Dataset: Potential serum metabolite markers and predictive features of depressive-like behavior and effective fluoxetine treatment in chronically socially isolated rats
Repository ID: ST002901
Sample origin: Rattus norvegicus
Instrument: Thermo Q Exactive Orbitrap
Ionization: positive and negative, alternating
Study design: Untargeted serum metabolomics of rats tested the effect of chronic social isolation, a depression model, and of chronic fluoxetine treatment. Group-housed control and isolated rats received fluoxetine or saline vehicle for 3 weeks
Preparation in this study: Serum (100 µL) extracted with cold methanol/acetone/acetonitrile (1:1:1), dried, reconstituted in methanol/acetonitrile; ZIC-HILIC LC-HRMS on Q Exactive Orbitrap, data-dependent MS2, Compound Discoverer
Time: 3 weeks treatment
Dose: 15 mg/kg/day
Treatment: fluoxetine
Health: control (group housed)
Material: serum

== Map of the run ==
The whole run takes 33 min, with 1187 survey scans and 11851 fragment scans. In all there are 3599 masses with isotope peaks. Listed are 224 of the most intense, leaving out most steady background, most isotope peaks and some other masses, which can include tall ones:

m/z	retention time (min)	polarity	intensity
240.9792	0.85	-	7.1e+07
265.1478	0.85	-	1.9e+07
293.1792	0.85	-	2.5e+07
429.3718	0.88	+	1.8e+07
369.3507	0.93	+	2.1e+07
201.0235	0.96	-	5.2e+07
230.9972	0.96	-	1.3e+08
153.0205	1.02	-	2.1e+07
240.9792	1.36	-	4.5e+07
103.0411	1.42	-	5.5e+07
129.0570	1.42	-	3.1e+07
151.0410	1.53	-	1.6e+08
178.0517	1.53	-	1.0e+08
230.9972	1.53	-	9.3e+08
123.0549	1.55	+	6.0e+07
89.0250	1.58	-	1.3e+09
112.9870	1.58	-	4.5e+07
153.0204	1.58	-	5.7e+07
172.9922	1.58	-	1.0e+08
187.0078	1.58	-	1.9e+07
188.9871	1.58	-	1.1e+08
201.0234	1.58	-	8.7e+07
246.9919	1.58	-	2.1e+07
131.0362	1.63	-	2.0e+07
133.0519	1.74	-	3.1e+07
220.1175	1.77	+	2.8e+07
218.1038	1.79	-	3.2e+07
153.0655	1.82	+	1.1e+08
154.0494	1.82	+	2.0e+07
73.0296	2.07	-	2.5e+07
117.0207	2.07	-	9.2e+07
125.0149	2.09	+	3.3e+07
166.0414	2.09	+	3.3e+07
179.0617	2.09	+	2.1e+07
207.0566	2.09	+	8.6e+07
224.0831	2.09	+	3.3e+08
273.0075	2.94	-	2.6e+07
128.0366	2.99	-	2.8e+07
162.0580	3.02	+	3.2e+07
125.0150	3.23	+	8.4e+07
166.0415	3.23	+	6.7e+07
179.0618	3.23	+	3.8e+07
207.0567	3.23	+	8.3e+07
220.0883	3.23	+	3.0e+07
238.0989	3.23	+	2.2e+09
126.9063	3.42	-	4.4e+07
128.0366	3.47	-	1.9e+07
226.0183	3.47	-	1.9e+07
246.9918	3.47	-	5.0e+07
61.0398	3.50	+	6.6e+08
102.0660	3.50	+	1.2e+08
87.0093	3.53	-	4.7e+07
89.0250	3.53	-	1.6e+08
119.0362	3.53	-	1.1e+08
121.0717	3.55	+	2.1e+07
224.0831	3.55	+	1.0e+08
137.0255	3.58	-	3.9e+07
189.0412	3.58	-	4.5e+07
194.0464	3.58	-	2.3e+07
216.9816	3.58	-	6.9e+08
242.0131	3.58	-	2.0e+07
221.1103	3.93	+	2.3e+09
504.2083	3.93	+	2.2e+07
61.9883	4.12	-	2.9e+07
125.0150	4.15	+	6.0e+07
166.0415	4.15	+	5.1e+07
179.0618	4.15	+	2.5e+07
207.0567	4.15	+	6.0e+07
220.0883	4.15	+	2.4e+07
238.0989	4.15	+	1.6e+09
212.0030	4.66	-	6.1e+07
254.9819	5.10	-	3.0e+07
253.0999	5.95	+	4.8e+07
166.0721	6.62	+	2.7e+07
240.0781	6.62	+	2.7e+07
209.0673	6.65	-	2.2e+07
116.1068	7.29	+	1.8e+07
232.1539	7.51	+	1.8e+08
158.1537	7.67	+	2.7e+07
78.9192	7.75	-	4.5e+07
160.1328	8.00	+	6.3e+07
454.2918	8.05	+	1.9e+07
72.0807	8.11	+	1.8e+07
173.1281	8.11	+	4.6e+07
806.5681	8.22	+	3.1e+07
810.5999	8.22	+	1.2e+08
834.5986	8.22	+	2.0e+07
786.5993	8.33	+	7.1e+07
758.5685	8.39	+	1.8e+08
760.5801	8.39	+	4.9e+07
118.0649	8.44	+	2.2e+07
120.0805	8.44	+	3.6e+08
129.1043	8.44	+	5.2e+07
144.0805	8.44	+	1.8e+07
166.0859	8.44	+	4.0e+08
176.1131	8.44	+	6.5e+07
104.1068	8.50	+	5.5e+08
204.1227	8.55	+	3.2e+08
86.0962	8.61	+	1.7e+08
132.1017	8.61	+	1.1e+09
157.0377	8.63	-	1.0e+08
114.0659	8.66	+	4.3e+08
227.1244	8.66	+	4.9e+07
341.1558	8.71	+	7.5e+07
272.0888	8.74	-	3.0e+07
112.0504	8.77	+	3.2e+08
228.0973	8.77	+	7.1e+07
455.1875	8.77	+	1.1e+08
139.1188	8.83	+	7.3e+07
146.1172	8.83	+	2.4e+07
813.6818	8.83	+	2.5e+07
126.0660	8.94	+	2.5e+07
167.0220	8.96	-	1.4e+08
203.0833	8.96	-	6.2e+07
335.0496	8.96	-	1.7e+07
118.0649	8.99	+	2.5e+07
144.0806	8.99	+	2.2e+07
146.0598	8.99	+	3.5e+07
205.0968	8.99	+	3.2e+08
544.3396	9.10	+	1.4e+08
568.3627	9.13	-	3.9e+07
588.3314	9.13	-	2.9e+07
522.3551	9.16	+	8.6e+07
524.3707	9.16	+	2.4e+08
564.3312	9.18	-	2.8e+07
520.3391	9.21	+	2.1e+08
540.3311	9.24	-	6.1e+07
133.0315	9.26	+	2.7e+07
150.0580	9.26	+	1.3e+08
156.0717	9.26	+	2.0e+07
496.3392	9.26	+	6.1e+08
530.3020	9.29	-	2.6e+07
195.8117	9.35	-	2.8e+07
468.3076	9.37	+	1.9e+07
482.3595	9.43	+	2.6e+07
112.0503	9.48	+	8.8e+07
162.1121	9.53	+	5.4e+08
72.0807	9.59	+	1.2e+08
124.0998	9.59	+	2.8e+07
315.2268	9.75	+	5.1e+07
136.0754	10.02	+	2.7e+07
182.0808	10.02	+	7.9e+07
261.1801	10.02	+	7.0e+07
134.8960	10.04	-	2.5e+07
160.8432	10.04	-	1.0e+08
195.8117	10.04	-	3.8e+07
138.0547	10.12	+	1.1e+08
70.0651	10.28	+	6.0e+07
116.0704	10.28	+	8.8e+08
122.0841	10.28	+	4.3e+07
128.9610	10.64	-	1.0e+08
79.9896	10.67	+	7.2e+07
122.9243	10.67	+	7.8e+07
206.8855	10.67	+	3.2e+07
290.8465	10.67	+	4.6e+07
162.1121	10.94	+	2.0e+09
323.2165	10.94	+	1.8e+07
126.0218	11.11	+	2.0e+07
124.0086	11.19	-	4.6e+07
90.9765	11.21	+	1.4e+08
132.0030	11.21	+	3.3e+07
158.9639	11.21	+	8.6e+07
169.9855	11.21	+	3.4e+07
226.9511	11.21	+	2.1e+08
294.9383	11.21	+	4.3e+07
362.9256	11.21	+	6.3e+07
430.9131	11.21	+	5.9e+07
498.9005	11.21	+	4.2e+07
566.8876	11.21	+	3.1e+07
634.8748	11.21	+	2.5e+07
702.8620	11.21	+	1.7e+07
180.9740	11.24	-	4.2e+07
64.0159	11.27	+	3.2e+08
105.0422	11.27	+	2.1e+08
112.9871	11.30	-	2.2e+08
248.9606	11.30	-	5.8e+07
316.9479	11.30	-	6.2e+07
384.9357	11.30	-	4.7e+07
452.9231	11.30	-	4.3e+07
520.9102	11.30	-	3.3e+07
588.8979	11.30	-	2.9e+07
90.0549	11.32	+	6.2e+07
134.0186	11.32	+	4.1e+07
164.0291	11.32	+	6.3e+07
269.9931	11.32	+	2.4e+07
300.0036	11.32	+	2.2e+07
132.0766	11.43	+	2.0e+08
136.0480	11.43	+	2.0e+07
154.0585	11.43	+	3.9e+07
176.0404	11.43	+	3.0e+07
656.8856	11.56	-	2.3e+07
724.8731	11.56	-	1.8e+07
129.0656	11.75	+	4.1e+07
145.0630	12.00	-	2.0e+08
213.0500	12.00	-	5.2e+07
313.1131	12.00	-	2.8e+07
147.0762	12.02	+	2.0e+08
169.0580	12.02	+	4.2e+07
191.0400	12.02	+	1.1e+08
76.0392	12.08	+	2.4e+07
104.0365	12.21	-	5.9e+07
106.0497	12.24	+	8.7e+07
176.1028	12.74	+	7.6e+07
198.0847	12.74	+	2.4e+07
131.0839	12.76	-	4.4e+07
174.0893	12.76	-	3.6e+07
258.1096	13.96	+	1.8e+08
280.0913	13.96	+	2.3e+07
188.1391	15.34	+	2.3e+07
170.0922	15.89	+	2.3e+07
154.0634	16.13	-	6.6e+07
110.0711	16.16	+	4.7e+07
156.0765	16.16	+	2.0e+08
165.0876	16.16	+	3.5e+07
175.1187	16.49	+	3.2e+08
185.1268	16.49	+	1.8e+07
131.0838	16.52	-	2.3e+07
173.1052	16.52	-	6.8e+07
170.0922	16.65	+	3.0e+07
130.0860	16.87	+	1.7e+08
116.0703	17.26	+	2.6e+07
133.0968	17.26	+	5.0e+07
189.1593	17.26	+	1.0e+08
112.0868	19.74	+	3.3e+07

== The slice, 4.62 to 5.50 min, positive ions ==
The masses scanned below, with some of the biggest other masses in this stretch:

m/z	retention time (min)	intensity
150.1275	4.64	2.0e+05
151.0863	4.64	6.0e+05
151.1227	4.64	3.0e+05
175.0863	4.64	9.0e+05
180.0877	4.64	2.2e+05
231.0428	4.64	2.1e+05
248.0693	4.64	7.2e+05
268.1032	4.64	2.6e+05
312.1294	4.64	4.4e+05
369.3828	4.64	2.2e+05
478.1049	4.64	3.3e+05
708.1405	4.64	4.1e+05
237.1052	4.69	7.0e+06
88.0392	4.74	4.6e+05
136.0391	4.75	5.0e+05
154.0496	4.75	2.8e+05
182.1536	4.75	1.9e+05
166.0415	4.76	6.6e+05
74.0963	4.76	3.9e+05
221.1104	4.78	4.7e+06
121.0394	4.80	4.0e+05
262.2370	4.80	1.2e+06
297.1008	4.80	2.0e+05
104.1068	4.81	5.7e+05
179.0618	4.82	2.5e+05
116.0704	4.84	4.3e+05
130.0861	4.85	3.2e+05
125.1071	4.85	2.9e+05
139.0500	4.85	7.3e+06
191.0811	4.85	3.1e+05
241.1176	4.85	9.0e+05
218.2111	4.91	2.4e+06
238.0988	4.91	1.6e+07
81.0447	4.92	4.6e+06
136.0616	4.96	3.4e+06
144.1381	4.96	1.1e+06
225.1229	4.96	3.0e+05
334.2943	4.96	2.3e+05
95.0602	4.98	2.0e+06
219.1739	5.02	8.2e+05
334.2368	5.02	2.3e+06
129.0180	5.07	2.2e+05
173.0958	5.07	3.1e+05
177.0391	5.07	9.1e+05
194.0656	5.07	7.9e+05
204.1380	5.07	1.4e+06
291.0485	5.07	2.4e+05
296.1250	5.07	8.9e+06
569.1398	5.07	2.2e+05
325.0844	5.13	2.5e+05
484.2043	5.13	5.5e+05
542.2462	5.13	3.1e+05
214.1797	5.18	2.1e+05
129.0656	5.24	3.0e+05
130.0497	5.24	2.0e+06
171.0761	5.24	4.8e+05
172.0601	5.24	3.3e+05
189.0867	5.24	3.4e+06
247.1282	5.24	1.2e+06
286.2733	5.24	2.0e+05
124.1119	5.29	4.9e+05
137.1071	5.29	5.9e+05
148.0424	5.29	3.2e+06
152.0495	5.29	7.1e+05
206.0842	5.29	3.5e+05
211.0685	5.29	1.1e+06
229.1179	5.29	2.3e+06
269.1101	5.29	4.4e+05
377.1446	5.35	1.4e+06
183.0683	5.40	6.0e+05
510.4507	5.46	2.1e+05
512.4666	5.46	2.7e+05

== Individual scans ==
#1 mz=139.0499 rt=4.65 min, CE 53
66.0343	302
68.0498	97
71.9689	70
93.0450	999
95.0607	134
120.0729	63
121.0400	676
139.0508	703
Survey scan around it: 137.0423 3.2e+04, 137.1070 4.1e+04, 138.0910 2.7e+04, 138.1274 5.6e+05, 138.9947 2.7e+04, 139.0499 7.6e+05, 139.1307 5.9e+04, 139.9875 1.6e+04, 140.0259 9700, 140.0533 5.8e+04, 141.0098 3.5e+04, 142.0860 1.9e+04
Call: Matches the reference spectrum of Urocanic acid. Formula C6H6N2O2, ion [M+H]+, structure n1c[nH]c(C=CC(=O)O)c1.
Peaks: m/z 139.0508 C6H7N2O2+ (precursor) | m/z 121.0400 C6H5N2O+ loss of H2O | m/z 95.0607 C5H7N2+ loss of CO2 | m/z 93.0450 C5H5N2+ loss of CH2O2 | m/z 68.0498 C4H6N+ loss of C2HNO2 | m/z 66.0343 C4H4N+ loss of C2H3NO2

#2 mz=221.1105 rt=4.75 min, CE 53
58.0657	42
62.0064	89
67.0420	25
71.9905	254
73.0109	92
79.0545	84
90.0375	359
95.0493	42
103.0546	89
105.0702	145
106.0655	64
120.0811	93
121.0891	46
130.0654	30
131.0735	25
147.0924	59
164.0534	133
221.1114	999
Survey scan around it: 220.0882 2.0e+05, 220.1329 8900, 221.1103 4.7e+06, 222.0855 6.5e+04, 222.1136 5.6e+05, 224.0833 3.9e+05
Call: Level 2: Xylazine | C12H16N2S | [M+H]+ | Cc1cccc(C)c1NC1=NCCCS1.
Peaks: m/z 221.1114 C12H17N2S+ (precursor) | m/z 164.0534 C9H10NS+ loss of C3H7N | m/z 147.0924 C9H11N2+ loss of C3H6S | m/z 130.0654 C9H8N+ loss of C3H9NS | m/z 121.0891 C8H11N+• | m/z 120.0811 C8H10N+ (*Nc1c(C)cccc1C) | m/z 106.0655 C7H8N+ loss of C5H9NS | m/z 105.0702 C8H9+ (*c1c(C)cccc1C) | m/z 103.0546 C8H7+ loss of C4H10N2S | m/z 90.0375 C3H8NS+ loss of C9H9N | m/z 79.0545 C6H7+ loss of C6H10N2S | m/z 73.0109 C3H5S+ loss of C9H12N2 | m/z 71.9905 C2H2NS+ loss of C10H15N | m/z 62.0064 CH4NS+ loss of C11H13N | m/z 58.0657 C3H8N+ loss of C9H9NS

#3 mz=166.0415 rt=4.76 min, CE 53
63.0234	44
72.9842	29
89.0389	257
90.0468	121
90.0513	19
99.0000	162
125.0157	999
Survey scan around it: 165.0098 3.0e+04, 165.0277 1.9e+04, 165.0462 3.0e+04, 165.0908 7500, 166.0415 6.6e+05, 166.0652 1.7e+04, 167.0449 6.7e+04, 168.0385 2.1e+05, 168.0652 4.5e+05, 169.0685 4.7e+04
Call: The ion is C9H9ClN+. Estimated probability 0.99. Class: Benzene and substituted derivatives.
Peaks: m/z 125.0157 C7H6Cl+ loss of C2H3N | m/z 99.0000 C5H4Cl+ loss of C4H5N | m/z 90.0468 C7H6+• | m/z 89.0389 C7H5+ loss of C2H4ClN | m/z 63.0234 C5H3+ loss of C4H6ClN

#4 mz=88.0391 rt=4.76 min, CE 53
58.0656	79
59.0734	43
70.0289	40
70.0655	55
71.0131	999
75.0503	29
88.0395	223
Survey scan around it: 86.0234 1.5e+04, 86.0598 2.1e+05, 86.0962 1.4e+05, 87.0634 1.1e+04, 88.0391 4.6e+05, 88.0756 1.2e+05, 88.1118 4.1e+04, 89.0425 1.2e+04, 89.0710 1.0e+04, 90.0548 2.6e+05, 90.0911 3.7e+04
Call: The ion is C3H6NO2+. Estimated probability 1.00.
Peaks: m/z 88.0395 C3H6NO2+ (precursor) | m/z 71.0131 C3H3O2+ loss of NH3

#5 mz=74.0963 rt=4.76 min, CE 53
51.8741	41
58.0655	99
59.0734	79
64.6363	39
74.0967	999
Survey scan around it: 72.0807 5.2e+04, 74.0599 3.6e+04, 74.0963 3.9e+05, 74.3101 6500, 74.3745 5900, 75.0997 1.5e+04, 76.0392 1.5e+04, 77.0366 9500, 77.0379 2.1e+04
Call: The ion is C4H12N+. Estimated probability 1.00. Class: Organonitrogen compounds.
Peaks: m/z 74.0967 C4H12N+ (precursor) | m/z 58.0655 C3H8N+ loss of CH4

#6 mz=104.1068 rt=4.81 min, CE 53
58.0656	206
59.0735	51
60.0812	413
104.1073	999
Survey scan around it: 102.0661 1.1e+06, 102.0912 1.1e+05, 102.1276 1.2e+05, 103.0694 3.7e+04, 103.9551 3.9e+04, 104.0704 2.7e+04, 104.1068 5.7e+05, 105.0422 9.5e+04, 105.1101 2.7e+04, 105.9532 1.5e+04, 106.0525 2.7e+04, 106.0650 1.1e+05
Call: Tentatively Choline, C[N+](C)(C)CCO or a related isomer (C5H14NO, [M]+). Estimated probability 0.62. Class: Organonitrogen compounds.
Candidates for C5H14NO [M]+, with the chance of each: Choline, C[N+](C)(C)CCO (47%) | other (53%)
Peaks: m/z 104.1073 C5H14NO+ (precursor) | m/z 60.0812 C3H10N+ loss of C2H4O | m/z 58.0656 C3H8N+ loss of C2H6O

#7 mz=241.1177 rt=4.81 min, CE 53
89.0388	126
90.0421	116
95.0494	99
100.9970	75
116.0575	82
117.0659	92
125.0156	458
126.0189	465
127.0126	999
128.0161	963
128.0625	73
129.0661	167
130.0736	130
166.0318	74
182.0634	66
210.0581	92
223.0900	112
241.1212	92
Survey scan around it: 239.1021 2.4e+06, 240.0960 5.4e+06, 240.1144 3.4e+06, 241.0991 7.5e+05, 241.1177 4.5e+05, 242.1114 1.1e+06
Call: Unknown. The spectrum may be mixed.

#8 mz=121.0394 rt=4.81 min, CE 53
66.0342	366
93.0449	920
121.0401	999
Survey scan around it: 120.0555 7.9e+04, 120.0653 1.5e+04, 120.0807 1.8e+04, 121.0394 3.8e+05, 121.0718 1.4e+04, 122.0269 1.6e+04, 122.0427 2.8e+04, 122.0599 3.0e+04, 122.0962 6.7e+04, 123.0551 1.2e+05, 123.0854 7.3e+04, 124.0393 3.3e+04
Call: Comes out with scan 1, and the two masses fit one molecule, C6H6N2O2, as [M+H]+ there and [M+H-H2O]+ here. The ion is then C6H5N2O+.
Peaks: m/z 121.0401 C6H5N2O+ (precursor) | m/z 93.0449 C5H5N2+ loss of CO | m/z 66.0342 C4H4N+ loss of C2HNO

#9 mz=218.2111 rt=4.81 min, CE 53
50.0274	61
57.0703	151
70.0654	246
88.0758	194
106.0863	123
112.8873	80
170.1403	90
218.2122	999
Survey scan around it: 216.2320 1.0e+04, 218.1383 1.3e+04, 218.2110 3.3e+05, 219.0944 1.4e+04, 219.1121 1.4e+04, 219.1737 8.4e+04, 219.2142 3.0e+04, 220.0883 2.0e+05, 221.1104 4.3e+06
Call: The ion is C12H28NO2+. Estimated probability 1.00.
Peaks: m/z 218.2122 C12H28NO2+ (precursor) | m/z 57.0703 C4H9+ loss of C8H19NO2

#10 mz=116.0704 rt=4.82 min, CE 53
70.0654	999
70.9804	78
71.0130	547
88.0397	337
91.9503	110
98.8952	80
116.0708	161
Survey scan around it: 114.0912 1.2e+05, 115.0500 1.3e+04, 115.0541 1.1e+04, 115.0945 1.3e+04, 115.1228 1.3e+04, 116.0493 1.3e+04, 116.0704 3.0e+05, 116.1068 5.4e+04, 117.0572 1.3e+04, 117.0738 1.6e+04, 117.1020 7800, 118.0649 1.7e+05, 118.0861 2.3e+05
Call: The ion is C5H10NO2+. Estimated probability 1.00. Class: Carboxylic acids and derivatives. Possibly formed in the source.
Peaks: m/z 116.0708 C5H10NO2+ (precursor) | m/z 88.0397 C3H6NO2+ loss of C2H4 | m/z 71.0130 C3H3O2+ loss of C2H7N | m/z 70.0654 C4H8N+ loss of CH2O2

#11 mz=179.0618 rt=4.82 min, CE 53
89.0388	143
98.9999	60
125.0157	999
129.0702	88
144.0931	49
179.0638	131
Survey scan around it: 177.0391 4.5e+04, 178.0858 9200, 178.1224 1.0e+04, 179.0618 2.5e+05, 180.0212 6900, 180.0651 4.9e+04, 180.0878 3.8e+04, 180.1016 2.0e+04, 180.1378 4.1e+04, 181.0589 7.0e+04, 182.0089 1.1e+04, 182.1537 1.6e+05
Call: The ion is C11H12Cl+. Estimated probability 0.99. Class: Benzene and substituted derivatives.
Candidates for C11H13ClO [M+H-H2O]+, with the chance of each: 1-(2-chlorophenyl)cyclopentan-1-ol, OC1(c2ccccc2Cl)CCCC1 (3%) | (2-chlorophenyl)-cyclobutylmethanol, OC(c1ccccc1Cl)C1CCC1 (3%) | 1-[(2-chlorophenyl)methyl]cyclobutan-1-ol, OC1(Cc2ccccc2Cl)CCC1 (3%) | (4-chlorophenyl)-cyclobutylmethanol, OC(c1ccc(Cl)cc1)C1CCC1 (3%) | other (88%)
Peaks: m/z 179.0638 C11H12Cl+ (precursor) | m/z 129.0702 C10H9+ loss of CH3Cl | m/z 125.0157 C7H6Cl+ loss of C4H6 | m/z 98.9999 C5H4Cl+ loss of C6H8 | m/z 89.0388 C7H5+ loss of C4H7Cl

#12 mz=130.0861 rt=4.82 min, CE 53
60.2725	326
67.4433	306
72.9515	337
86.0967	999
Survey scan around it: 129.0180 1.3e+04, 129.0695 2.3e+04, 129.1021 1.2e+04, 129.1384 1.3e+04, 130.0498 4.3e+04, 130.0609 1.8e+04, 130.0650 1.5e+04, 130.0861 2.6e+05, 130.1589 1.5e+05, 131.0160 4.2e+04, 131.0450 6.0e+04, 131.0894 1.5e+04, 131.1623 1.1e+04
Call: C6H12NO2+; most likely C6H11NO2 as [M+H]+. No structure assigned. Estimated probability 0.71. Class: Carboxylic acids and derivatives. This scan alone may not settle the call.
Candidates for C6H11NO2 [M+H]+, with the chance of each: Pipecolic acid, O=C(O)C1CCCCN1 (13%) | other (87%)
Peaks: m/z 86.0967 C5H12N+ loss of CO2

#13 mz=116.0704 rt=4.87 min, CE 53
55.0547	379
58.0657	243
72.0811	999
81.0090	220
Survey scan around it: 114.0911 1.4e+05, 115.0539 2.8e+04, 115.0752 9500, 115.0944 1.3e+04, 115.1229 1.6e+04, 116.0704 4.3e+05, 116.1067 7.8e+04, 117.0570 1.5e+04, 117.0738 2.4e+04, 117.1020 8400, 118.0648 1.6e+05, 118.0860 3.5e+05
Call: The ion is C5H10NO2+. Estimated probability 1.00.
Peaks: m/z 72.0811 C4H10N+ loss of CO2 | m/z 58.0657 C3H8N+ loss of C2H2O2 | m/z 55.0547 C4H7+ loss of CH3NO2

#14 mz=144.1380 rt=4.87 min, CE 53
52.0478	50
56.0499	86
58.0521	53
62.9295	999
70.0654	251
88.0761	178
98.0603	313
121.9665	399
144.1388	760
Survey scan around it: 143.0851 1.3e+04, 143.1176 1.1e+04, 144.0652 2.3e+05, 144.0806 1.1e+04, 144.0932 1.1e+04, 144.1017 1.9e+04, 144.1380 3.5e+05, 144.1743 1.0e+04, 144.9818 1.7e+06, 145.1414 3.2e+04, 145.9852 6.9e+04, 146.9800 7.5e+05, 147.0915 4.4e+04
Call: C8H18NO+; most likely C8H17NO as [M+H]+. No structure assigned. Some main peaks are unassigned, so the spectrum may be mixed.

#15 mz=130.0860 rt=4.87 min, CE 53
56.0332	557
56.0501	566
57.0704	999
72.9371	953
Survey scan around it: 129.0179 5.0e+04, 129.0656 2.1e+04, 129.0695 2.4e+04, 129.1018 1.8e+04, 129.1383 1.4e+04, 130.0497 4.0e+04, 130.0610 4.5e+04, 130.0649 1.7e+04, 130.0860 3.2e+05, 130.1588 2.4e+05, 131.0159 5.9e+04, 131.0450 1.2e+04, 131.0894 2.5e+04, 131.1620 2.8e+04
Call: The ion is C6H12NO2+. Estimated probability 0.99.
Peaks: m/z 57.0704 C4H9+ loss of C2H3NO2 | m/z 56.0501 C3H6N+ loss of C3H6O2

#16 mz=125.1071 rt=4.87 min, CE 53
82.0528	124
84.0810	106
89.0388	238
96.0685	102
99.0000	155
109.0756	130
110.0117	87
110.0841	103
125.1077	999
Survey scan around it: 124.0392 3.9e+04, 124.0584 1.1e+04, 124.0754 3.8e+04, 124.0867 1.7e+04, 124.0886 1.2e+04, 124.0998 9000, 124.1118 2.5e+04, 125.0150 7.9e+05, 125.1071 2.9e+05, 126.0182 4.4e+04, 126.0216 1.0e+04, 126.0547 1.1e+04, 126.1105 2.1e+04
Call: The ion is C7H13N2+. Estimated probability 0.95. The spectrum may be mixed.
Peaks: m/z 125.1077 C7H13N2+ (precursor) | m/z 109.0756 C6H9N2+ loss of CH4 | m/z 84.0810 C5H10N+ loss of C2H3N

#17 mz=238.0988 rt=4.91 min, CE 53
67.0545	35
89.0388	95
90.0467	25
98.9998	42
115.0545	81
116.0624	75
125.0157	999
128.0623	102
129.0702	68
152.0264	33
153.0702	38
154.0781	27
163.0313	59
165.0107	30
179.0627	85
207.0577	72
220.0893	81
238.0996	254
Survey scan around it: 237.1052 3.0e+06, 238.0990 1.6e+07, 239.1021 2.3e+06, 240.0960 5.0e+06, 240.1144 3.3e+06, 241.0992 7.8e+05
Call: C13H16ClNO, seen as [M+H]+. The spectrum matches Ketamine, CNC1(c2ccccc2Cl)CCCCC1=O (MSI level 2).
Peaks: m/z 238.0996 C13H17ClNO+ (precursor) | m/z 165.0107 C9H6ClO+ loss of C4H11N | m/z 163.0313 C10H8Cl+ loss of C3H9NO | m/z 152.0264 C8H7ClN+ loss of C5H10O | m/z 129.0702 C10H9+ loss of C3H8ClNO | m/z 128.0623 C10H8+• | m/z 125.0157 C7H6Cl+ chlorobenzyl | m/z 115.0545 C9H7+ loss of C4H10ClNO | m/z 98.9998 C5H4Cl+ loss of C8H13NO | m/z 89.0388 C7H5+ loss of C6H12ClNO | m/z 67.0545 C5H7+ loss of C8H10ClNO

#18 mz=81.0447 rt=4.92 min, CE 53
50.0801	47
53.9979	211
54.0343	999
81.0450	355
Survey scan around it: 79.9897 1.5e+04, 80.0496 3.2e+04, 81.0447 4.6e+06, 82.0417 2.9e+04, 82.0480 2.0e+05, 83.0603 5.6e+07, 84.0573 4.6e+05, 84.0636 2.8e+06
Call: The ion is C4H5N2+. Estimated probability 0.99.
Candidates for C4H4N2 [M+H]+, with the chance of each: Pyrimidine, c1cncnc1 (15%) | Pyrazine, c1cnccn1 (6%) | other (79%)
Peaks: m/z 81.0450 C4H5N2+ (precursor) | m/z 54.0343 C3H4N+ loss of HCN

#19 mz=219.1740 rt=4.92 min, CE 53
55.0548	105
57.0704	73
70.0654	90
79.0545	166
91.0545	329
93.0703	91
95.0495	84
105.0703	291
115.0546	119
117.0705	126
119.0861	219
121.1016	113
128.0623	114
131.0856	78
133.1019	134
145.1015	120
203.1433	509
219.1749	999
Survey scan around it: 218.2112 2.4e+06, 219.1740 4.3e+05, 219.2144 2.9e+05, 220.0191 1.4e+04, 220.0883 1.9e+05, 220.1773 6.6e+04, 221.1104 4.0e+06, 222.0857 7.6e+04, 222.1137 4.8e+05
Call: The ion is best explained as C15H23O+.
Peaks: m/z 219.1749 C15H23O+ (precursor) | m/z 203.1433 C14H19O+ loss of CH4 | m/z 145.1015 C11H13+ loss of C4H10O | m/z 133.1019 C10H13+ loss of C5H10O | m/z 131.0856 C10H11+ loss of C5H12O | m/z 121.1016 C9H13+ loss of C6H10O | m/z 119.0861 C9H11+ loss of C6H12O | m/z 117.0705 C9H9+ loss of C6H14O | m/z 115.0546 C9H7+ | m/z 105.0703 C8H9+ loss of C7H14O | m/z 95.0495 C6H7O+ loss of C9H16 | m/z 93.0703 C7H9+ loss of C8H14O | m/z 91.0545 C7H7+ loss of C8H16O | m/z 79.0545 C6H7+ loss of C9H16O | m/z 57.0704 C4H9+ loss of C11H14O | m/z 55.0548 C4H7+ loss of C11H16O

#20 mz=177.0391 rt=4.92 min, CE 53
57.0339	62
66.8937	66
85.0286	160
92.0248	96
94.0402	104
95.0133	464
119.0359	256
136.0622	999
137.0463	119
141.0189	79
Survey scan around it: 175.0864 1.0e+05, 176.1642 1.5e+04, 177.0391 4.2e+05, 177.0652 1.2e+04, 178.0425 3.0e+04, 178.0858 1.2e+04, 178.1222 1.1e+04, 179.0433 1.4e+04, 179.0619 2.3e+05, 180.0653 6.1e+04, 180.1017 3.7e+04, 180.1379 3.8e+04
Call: C6H9O6+; most likely C6H8O6 as [M+H]+. No structure assigned. Some main peaks are unassigned, so the spectrum may be mixed.

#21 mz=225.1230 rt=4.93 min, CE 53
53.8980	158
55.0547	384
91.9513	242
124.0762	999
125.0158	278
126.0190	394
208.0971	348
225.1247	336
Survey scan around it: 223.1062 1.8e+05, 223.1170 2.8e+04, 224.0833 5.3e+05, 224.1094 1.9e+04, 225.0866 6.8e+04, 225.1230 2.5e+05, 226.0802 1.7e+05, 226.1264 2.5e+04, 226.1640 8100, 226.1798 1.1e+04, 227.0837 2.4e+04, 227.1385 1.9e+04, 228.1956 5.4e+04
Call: The ion is C11H17N2O3+. Estimated probability 0.99.
Peaks: m/z 225.1247 C11H17N2O3+ (precursor) | m/z 208.0971 C11H14NO3+ loss of NH3 | m/z 126.0190 C5H4NO3+ loss of C6H13N | m/z 124.0762 C7H10NO+ loss of C4H7NO2 | m/z 55.0547 C4H7+ loss of C7H10N2O3

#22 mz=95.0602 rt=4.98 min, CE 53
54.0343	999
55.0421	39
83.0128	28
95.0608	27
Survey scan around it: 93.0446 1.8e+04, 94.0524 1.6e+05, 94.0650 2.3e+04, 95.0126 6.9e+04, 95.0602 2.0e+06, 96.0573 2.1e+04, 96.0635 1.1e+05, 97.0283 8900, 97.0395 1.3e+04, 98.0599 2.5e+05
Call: The ion is C5H7N2+. Estimated probability 0.97.
Peaks: m/z 95.0608 C5H7N2+ (precursor) | m/z 54.0343 C3H4N+ loss of C2H3N

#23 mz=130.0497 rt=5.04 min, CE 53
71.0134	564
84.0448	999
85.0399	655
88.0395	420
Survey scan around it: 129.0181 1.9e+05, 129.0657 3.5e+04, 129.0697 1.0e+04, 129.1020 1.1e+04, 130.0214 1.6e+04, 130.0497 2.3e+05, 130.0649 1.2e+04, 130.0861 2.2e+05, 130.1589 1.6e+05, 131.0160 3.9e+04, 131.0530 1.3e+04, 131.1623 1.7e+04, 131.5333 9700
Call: The ion is C5H8NO3+. Possibly formed in the source. Estimated probability 1.00.
Peaks: m/z 88.0395 C3H6NO2+ loss of C2H2O | m/z 84.0448 C4H6NO+ loss of CH2O2 | m/z 71.0134 C3H3O2+ loss of C2H5NO

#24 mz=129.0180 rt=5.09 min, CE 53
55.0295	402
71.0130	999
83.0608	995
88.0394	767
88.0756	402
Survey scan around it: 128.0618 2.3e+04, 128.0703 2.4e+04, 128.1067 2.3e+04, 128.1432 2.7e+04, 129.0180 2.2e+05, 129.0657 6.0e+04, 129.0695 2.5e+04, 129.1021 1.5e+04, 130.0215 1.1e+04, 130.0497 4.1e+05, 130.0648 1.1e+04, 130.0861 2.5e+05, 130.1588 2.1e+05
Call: Tentative composition C5H5O4+. Some main peaks are unassigned, so the spectrum may be mixed.

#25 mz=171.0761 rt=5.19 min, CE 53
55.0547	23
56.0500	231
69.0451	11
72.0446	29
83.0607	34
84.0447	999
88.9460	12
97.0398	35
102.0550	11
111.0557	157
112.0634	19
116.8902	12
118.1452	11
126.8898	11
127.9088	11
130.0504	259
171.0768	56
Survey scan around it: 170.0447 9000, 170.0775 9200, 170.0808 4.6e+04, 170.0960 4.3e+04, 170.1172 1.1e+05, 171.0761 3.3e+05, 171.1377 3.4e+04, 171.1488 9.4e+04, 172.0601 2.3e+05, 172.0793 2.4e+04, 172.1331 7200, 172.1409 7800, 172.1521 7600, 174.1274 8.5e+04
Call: The ion is C7H11N2O3+. Estimated probability 1.00. Class: Carboxylic acids and derivatives.
Peaks: m/z 171.0768 C7H11N2O3+ (precursor) | m/z 130.0504 C5H8NO3+ loss of C2H3N | m/z 111.0557 C5H7N2O+ loss of C2H4O2 | m/z 84.0447 C4H6NO+ loss of C3H5NO2 | m/z 56.0500 C3H6N+ loss of C4H5NO3

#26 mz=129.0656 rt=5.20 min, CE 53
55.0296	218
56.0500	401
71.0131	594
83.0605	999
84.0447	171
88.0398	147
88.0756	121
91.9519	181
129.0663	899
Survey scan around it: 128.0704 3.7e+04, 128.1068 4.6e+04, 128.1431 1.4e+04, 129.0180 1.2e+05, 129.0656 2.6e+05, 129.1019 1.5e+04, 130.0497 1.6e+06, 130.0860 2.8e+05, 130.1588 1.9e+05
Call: C5H9N2O2+; most likely C5H8N2O2 as [M+H]+. No structure assigned. Estimated probability 0.91. Class: Carboxylic acids and derivatives.
Candidates for C5H8N2O2 [M+H]+, with the chance of each: 1,2,5,6-tetrahydropyrimidine-6-carboxylic acid, O=C(O)C1CC=NCN1 (8%) | 2-methyl-4,5-dihydro-1H-imidazole-5-carboxylic acid, CC1=NCC(C(=O)O)N1 (6%) | other (86%)
Peaks: m/z 129.0663 C5H9N2O2+ (precursor) | m/z 88.0398 C3H6NO2+ loss of C2H3N | m/z 84.0447 C4H6NO+ loss of CH3NO | m/z 83.0605 C4H7N2+ loss of CH2O2 | m/z 71.0131 C3H3O2+ loss of C2H6N2 | m/z 56.0500 C3H6N+ loss of C2H3NO2 | m/z 55.0296 C2H3N2+ loss of C3H6O2

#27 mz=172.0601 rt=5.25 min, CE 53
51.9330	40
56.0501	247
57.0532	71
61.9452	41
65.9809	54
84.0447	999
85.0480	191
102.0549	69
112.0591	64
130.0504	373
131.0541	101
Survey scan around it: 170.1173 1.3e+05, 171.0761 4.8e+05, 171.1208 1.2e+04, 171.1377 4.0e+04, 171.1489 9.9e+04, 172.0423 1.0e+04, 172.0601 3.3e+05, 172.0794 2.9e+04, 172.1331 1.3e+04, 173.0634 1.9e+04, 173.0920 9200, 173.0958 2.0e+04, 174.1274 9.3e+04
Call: The ion is C7H10NO4+. Estimated probability 0.99.
Candidates, with the chance of each: 1-acetyl-5-oxopyrrolidine-2-carboxylic acid, CC(=O)N1C(=O)CCC1C(=O)O as [M+H]+ (12%) | N-acetyl-dl-glutamic acid, CC(=O)NC(CCC(=O)O)C(=O)O as [M+H-H2O]+ (3%) | other (85%)
Peaks: m/z 130.0504 C5H8NO3+ loss of C2H2O | m/z 102.0549 C4H8NO2+ loss of C3H2O2 | m/z 84.0447 C4H6NO+ loss of C3H4O3 | m/z 56.0501 C3H6N+ loss of C4H4O4

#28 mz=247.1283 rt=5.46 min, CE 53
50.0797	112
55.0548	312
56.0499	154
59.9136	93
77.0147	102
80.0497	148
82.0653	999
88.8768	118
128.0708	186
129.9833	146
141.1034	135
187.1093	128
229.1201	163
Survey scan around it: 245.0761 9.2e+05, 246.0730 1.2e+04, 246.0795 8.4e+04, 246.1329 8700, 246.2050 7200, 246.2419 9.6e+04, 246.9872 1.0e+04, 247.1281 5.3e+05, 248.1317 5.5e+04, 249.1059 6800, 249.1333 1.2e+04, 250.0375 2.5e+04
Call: C10H19N2O5+; most likely C10H18N2O5 as [M+H]+. No structure assigned. Estimated probability 0.96. Class: Carboxylic acids and derivatives.
Peaks: m/z 187.1093 C8H15N2O3+ loss of C2H4O2 | m/z 141.1034 C7H13N2O+ loss of C3H6O4 | m/z 128.0708 C6H10NO2+ loss of C4H9NO3 | m/z 82.0653 C5H8N+ loss of C5H11NO5 | m/z 80.0497 C5H6N+ loss of C5H13NO5 | m/z 77.0147 C4HN2+ | m/z 56.0499 C3H6N+ loss of C7H13NO5 | m/z 55.0548 C4H7+ loss of C6H12N2O5

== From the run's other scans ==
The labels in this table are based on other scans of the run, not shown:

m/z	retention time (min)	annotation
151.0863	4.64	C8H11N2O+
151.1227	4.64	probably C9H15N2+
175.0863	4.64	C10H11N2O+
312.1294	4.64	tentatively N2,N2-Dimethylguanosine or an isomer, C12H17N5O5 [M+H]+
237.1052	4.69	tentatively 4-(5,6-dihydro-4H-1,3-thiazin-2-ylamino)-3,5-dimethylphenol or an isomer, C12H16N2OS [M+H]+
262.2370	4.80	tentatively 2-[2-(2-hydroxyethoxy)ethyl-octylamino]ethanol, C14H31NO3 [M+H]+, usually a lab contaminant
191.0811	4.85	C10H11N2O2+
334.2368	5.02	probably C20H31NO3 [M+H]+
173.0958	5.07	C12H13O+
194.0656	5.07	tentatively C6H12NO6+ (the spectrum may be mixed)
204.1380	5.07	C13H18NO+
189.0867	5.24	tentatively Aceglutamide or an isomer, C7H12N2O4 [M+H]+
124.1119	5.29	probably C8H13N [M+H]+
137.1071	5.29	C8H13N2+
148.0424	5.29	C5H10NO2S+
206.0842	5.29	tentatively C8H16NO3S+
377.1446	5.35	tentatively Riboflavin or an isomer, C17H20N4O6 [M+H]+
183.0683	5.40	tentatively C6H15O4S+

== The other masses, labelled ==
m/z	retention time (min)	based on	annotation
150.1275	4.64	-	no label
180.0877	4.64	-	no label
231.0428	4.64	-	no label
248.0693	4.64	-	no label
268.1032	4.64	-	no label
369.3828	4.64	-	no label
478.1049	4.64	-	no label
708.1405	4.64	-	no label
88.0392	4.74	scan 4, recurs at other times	C3H6NO2+ (perhaps background, or a peak's tail)
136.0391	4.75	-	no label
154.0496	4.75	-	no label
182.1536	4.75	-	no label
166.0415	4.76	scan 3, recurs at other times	C9H9ClN+ (perhaps background, or a peak's tail)
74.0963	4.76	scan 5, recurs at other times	C4H12N+ (perhaps background, or a peak's tail)
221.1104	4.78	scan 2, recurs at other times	putatively Xylazine, C12H16N2S [M+H]+ (perhaps background, or a peak's tail)
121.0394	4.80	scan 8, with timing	probably [M+H-H2O]+ of the molecule that gives 139.0500 (putatively Urocanic acid)
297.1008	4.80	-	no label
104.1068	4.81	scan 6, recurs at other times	tentatively Choline or an isomer, C5H14NO [M]+ (perhaps background, or a peak's tail)
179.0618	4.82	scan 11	C11H12Cl+
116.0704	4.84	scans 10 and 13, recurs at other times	C5H10NO2+ (perhaps background, or a peak's tail)
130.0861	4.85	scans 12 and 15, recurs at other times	probably C6H11NO2 [M+H]+ (perhaps background, or a peak's tail)
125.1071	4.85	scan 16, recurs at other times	C7H13N2+ (the spectrum may be mixed) (perhaps background, or a peak's tail)
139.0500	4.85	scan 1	putatively Urocanic acid, C6H6N2O2 [M+H]+
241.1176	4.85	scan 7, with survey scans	probably an isotope peak of 240.1143
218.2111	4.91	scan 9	C12H28NO2+
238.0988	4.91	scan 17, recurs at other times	putatively Ketamine, C13H16ClNO [M+H]+ (perhaps background, or a peak's tail)
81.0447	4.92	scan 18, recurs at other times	C4H5N2+ (perhaps background, or a peak's tail)
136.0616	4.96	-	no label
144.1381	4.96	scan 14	probably C8H17NO [M+H]+ (the spectrum may be mixed)
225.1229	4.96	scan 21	C11H17N2O3+
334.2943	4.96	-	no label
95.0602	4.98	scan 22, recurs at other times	C5H7N2+ (perhaps background, or a peak's tail)
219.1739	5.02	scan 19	C15H23O+
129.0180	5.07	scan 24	tentatively C5H5O4+ (the spectrum may be mixed)
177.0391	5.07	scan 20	probably C6H8O6 [M+H]+ (the spectrum may be mixed)
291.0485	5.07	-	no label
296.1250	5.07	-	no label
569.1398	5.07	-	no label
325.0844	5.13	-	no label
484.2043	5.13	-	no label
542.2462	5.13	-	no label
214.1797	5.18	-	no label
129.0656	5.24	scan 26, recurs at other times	probably C5H8N2O2 [M+H]+ (perhaps background, or a peak's tail)
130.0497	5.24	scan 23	C5H8NO3+
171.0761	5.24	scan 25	C7H11N2O3+
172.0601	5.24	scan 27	C7H10NO4+
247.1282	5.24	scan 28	probably C10H18N2O5 [M+H]+
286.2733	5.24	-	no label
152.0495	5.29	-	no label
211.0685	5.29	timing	probably [M+Na]+ of the molecule that gives 189.0867 (tentatively Aceglutamide or an isomer)
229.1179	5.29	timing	probably [M+H-H2O]+ of the molecule that gives 247.1282 (C10H18N2O5)
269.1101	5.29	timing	probably [M+Na]+ of the molecule that gives 247.1282 (C10H18N2O5)
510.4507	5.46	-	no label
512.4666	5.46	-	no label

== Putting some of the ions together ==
- At 4.85 min, 2 masses probably come from one molecule, putatively Urocanic acid (C6H6N2O2): 139.0500 [M+H]+ and 121.0394 [M+H-H2O]+.
- At 5.24 min, 2 masses probably come from one molecule, tentatively Aceglutamide or an isomer (C7H12N2O4): 189.0867 [M+H]+ and 211.0685 [M+Na]+.
- At 5.24 min, 3 masses probably come from one molecule, C10H18N2O5: 247.1282 [M+H]+, 269.1101 [M+Na]+ and 229.1179 [M+H-H2O]+.